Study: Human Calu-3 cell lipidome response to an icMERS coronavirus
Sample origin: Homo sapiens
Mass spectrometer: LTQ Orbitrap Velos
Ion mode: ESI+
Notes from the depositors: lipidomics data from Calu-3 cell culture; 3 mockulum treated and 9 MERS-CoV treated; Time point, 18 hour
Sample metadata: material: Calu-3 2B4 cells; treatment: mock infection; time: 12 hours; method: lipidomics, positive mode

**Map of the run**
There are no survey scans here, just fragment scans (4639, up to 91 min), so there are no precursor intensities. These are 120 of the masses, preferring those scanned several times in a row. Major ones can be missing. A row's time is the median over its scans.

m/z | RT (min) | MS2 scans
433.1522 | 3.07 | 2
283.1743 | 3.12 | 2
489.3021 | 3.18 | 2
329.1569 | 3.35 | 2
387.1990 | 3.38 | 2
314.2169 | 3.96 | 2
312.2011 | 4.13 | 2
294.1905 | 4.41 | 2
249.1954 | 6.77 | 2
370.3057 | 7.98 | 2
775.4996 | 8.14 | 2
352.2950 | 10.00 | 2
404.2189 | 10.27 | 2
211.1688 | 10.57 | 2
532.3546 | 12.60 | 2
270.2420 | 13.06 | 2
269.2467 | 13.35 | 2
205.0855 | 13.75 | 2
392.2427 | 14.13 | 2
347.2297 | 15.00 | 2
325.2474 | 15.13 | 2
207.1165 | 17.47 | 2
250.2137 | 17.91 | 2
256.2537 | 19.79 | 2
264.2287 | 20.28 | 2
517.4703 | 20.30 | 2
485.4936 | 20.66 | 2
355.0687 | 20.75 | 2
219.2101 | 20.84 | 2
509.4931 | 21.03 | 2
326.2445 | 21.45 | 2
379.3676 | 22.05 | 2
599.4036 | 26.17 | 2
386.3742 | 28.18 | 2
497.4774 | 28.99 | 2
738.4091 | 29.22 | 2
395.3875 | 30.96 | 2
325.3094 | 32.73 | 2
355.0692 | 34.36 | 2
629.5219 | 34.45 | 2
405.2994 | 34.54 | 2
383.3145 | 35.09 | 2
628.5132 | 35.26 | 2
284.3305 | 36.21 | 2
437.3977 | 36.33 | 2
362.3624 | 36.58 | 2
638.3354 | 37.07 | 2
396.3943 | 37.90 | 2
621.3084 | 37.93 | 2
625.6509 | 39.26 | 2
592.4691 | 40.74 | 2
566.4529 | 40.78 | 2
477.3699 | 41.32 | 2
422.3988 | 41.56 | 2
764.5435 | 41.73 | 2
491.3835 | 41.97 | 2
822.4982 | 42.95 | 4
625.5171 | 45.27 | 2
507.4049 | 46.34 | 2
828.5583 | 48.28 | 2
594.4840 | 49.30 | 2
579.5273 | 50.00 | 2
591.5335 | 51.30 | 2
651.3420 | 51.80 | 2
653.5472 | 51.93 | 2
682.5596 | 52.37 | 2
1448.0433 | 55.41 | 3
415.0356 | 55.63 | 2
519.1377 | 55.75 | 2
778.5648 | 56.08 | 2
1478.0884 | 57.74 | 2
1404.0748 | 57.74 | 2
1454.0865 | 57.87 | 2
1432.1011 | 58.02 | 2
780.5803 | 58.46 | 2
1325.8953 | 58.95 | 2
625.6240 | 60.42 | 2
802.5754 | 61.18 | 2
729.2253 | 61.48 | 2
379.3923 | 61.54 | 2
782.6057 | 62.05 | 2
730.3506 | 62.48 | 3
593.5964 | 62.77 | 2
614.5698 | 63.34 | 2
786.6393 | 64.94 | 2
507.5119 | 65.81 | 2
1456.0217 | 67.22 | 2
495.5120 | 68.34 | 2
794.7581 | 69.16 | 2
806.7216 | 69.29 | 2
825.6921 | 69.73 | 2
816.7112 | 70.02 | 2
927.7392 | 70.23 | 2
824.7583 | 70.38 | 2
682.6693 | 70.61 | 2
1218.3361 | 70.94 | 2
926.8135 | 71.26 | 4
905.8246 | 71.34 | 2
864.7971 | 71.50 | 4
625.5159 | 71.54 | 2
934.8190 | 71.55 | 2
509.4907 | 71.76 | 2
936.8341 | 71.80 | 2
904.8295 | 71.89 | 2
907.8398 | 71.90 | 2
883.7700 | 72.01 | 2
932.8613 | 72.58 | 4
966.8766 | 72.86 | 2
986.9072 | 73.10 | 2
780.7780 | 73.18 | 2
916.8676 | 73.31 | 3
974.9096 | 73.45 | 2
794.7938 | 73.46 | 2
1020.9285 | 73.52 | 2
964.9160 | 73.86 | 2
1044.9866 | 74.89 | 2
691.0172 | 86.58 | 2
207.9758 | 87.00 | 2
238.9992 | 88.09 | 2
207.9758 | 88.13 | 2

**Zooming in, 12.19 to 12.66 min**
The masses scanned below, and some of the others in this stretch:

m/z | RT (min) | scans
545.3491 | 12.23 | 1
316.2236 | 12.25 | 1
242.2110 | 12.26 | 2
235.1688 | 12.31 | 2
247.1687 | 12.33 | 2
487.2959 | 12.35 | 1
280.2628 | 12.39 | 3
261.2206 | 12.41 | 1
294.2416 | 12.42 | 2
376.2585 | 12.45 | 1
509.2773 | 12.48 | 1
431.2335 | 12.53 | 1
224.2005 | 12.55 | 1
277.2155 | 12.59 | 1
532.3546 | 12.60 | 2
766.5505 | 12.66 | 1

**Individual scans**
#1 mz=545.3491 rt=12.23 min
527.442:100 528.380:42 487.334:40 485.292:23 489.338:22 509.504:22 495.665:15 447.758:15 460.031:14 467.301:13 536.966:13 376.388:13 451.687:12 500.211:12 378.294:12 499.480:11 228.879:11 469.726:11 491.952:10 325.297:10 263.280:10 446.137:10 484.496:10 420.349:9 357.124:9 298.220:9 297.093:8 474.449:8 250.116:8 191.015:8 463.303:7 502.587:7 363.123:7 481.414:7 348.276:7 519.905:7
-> Best ion formula, uncertain: C31H50N2O4P+. This ion alone may not settle the call.

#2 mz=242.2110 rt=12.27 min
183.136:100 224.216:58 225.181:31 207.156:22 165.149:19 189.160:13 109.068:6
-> Best ion formula, uncertain: C14H28NO2+.

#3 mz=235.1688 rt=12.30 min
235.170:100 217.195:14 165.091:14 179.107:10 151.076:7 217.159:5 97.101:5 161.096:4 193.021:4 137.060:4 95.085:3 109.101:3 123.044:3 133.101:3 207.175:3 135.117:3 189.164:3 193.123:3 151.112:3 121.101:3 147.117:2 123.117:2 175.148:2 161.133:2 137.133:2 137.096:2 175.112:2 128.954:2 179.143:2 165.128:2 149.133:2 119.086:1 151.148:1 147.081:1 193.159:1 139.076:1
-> C15H23O2+; most likely C15H22O2 as [M+H]+. No structure assigned. Estimated probability 0.94.
Annotated peaks: m/z 235.170 C15H23O2+ (precursor); m/z 217.159 C15H21O+ (H2O lost); m/z 207.175 C14H23O+ (CO lost); m/z 193.159 C13H21O+ (C2H2O lost); m/z 193.123 C12H17O2+ (C3H6 lost); m/z 189.164 C14H21+ (CH2O2 lost); m/z 179.143 C12H19O+ (C3H4O lost); m/z 179.107 C11H15O2+ (C4H8 lost); m/z 175.148 C13H19+ (C2H4O2 lost); m/z 175.112 C12H15O+ (C3H8O lost); m/z 165.128 C11H17O+ (C4H6O lost); m/z 165.091 C10H13O2+ (C5H10 lost); m/z 161.133 C12H17+ (C3H6O2 lost); m/z 161.096 C11H13O+ (C4H10O lost); m/z 151.148 C11H19+ (C4H4O2 lost); m/z 151.112 C10H15O+ (C5H8O lost); m/z 151.076 C9H11O2+ (C6H12 lost); m/z 149.133 C11H17+ (C4H6O2 lost); m/z 147.117 C11H15+ (C4H8O2 lost); m/z 147.081 C10H11O+ (C5H12O lost); m/z 139.076 C8H11O2+ (C7H12 lost); m/z 137.133 C10H17+ (C5H6O2 lost); m/z 137.096 C9H13O+ (C6H10O lost); m/z 137.060 C8H9O2+ (C7H14 lost); m/z 135.117 C10H15+; m/z 133.101 C10H13+; m/z 123.117 C9H15+; m/z 123.044 C7H7O2+; m/z 121.101 C9H13+; m/z 119.086 C9H11+; m/z 109.101 C8H13+; m/z 97.101 C7H13+; m/z 95.085 C7H11+

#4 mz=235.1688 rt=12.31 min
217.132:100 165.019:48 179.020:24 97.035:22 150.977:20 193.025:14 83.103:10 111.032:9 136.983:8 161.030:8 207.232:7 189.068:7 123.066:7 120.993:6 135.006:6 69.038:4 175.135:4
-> Ion formula C15H23O2+; adduct and structure open. A better scan would help confirm this. Much of the strong signal is not assigned to this ion.

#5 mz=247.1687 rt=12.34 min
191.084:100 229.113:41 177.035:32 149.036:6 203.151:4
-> Ion formula C16H23O2+; adduct and structure open. A better scan would help confirm this. Much of the strong signal is not assigned to this ion.

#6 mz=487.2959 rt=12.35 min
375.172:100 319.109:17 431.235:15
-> Tentatively CC(C)(C)c1cc2c(c(C(C)(C)C)c1)OP(=O)(O)Oc1c(cc(C(C)(C)C)cc1C(C)(C)C)C2 (C29H43O4P, [M+H]+). Estimated probability 0.53. Class: Organic phosphoric acids and derivatives.
Candidates for C29H43O4P [M+H]+, with the chance of each: 53% CC(C)(C)c1cc2c(c(C(C)(C)C)c1)OP(=O)(O)Oc1c(cc(C(C)(C)C)cc1C(C)(C)C)C2; 4% CC(C)(C)c1ccc2c(C(C)(C)C)c1Cc1c(C(C)(C)C)ccc(c1C(C)(C)C)OP(=O)(O)O2; 4% COP1(=O)Oc2c(cc(C(C)(C)C)cc2C(C)(C)C)-c2cc(C(C)(C)C)cc(C(C)(C)C)c2O1; 4% CC(C)(C)c1cc2c(c(C(C)(C)C)c1)Cc1c(cc(C(C)(C)C)cc1C(C)(C)C)OP(=O)(O)O2; 35% something else
Annotated peaks: m/z 431.235 C25H36O4P+ (C4H8 lost); m/z 375.172 C21H28O4P+; m/z 319.109 C17H20O4P+

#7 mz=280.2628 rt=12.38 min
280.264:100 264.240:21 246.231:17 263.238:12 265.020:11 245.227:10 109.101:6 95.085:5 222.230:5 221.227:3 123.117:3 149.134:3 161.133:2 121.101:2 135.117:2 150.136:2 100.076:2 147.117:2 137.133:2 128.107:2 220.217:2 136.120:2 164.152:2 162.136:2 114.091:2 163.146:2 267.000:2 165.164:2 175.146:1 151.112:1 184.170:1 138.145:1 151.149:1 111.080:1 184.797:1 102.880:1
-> Best ion formula, uncertain: C18H34NO+.

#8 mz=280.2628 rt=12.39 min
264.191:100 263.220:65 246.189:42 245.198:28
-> Best ion formula, uncertain: C18H34NO+. Much of the strong signal is not assigned to this ion.

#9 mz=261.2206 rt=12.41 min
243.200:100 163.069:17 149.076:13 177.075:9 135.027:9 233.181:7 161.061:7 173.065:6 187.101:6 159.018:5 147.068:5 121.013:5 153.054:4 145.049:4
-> Ion formula C18H29O+; adduct and structure open. A better scan would help confirm this. Much of the strong signal is not assigned to this ion.

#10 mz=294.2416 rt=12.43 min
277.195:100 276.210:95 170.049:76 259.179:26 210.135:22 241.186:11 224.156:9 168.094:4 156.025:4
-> Best ion formula, uncertain: C18H32NO2+. Much of the strong signal is not assigned to this ion.

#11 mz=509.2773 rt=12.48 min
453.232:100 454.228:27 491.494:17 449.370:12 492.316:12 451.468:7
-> Ion formula C29H43NaO4P+; adduct and structure open. This ion alone may not settle the call.

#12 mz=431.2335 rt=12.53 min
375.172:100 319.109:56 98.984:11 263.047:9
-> Formula candidates: C25H36O4P+ 0.37. Precursor loses C4H8 to 375.172.

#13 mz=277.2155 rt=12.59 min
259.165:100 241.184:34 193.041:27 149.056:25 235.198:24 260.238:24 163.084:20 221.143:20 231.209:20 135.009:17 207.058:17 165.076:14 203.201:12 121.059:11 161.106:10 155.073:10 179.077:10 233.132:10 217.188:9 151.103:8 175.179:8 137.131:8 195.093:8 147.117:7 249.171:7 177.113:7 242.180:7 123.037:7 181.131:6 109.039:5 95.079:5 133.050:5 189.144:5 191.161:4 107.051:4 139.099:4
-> Best ion formula, uncertain: C18H29O2+. Much of the strong signal is not assigned to this ion.

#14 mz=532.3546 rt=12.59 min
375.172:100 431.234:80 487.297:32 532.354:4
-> Formula candidates: C31H51NO4P+ 0.75. Top candidate: [M+H]+ of C31H50NO4P. Under C31H51NO4P+: peaks explained: 487.297 C29H44O4P+, 431.234 C25H36O4P+, 375.172 C21H28O4P+.

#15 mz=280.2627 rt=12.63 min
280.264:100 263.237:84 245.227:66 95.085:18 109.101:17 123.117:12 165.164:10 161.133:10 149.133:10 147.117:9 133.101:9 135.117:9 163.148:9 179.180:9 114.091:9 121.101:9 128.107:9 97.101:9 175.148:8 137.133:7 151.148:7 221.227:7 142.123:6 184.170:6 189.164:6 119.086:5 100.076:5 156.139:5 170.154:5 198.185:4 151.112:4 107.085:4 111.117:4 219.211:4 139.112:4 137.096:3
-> Tentatively the lipid FA 18:2 amide (C18H33NO, [M+H]+). Estimated probability 0.58.
Annotated peaks: m/z 280.264 C18H34NO+ (precursor); m/z 263.237 C18H31O+ (NH3 lost); m/z 245.227 C18H29+ (H2O + NH3 lost); m/z 221.227 C16H29+ (C2H5NO lost); m/z 219.211 C16H27+ (C2H7NO lost); m/z 198.185 C12H24NO+ (C6H10 lost); m/z 184.170 C11H22NO+ (C7H12 lost); m/z 179.180 C13H23+; m/z 170.154 C10H20NO+; m/z 165.164 C12H21+; m/z 163.148 C12H19+; m/z 156.139 C9H18NO+; m/z 151.148 C11H19+; m/z 151.112 C10H15O+; m/z 149.133 C11H17+; m/z 147.117 C11H15+; m/z 142.123 C8H16NO+; m/z 139.112 C9H15O+; m/z 137.133 C10H17+; m/z 137.096 C9H13O+; m/z 135.117 C10H15+; m/z 133.101 C10H13+; m/z 128.107 C7H14NO+; m/z 123.117 C9H15+; m/z 121.101 C9H13+; m/z 119.086 C9H11+; m/z 114.091 C6H12NO+; m/z 111.117 C8H15+; m/z 109.101 C8H13+; m/z 107.085 C8H11+; m/z 100.076 C5H10NO+; m/z 97.101 C7H13+; m/z 95.085 C7H11+

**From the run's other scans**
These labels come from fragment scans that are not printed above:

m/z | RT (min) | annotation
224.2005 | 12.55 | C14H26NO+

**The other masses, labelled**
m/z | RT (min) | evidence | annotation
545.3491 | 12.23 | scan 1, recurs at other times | tentatively C31H50N2O4P+ (perhaps background, or a peak's tail)
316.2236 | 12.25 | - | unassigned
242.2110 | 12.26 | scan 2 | tentatively C14H28NO2+
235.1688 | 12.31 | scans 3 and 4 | probably C15H22O2 [M+H]+
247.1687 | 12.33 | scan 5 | probably C16H23O2+ (the spectrum may be mixed)
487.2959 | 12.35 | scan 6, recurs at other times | tentatively CC(C)(C)c1cc2c(c(C(C)(C)C)c1)OP(=O)(O)Oc1c(cc(C(C)(C)C)cc1C(C)(C)C)C2, C29H43O4P [M+H]+, usually a lab contaminant (perhaps background, or a peak's tail)
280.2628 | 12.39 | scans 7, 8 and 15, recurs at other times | tentatively FA 18:2 amide, C18H33NO [M+H]+ (perhaps background, or a peak's tail)
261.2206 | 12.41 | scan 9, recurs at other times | probably C18H29O+ (the spectrum may be mixed) (perhaps background, or a peak's tail)
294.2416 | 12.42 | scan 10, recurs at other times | tentatively C18H32NO2+ (the spectrum may be mixed) (perhaps background, or a peak's tail)
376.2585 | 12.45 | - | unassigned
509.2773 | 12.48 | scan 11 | probably C29H43NaO4P+
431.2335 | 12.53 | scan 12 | unassigned
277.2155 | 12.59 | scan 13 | tentatively C18H29O2+ (the spectrum may be mixed)
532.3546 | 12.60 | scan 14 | unassigned
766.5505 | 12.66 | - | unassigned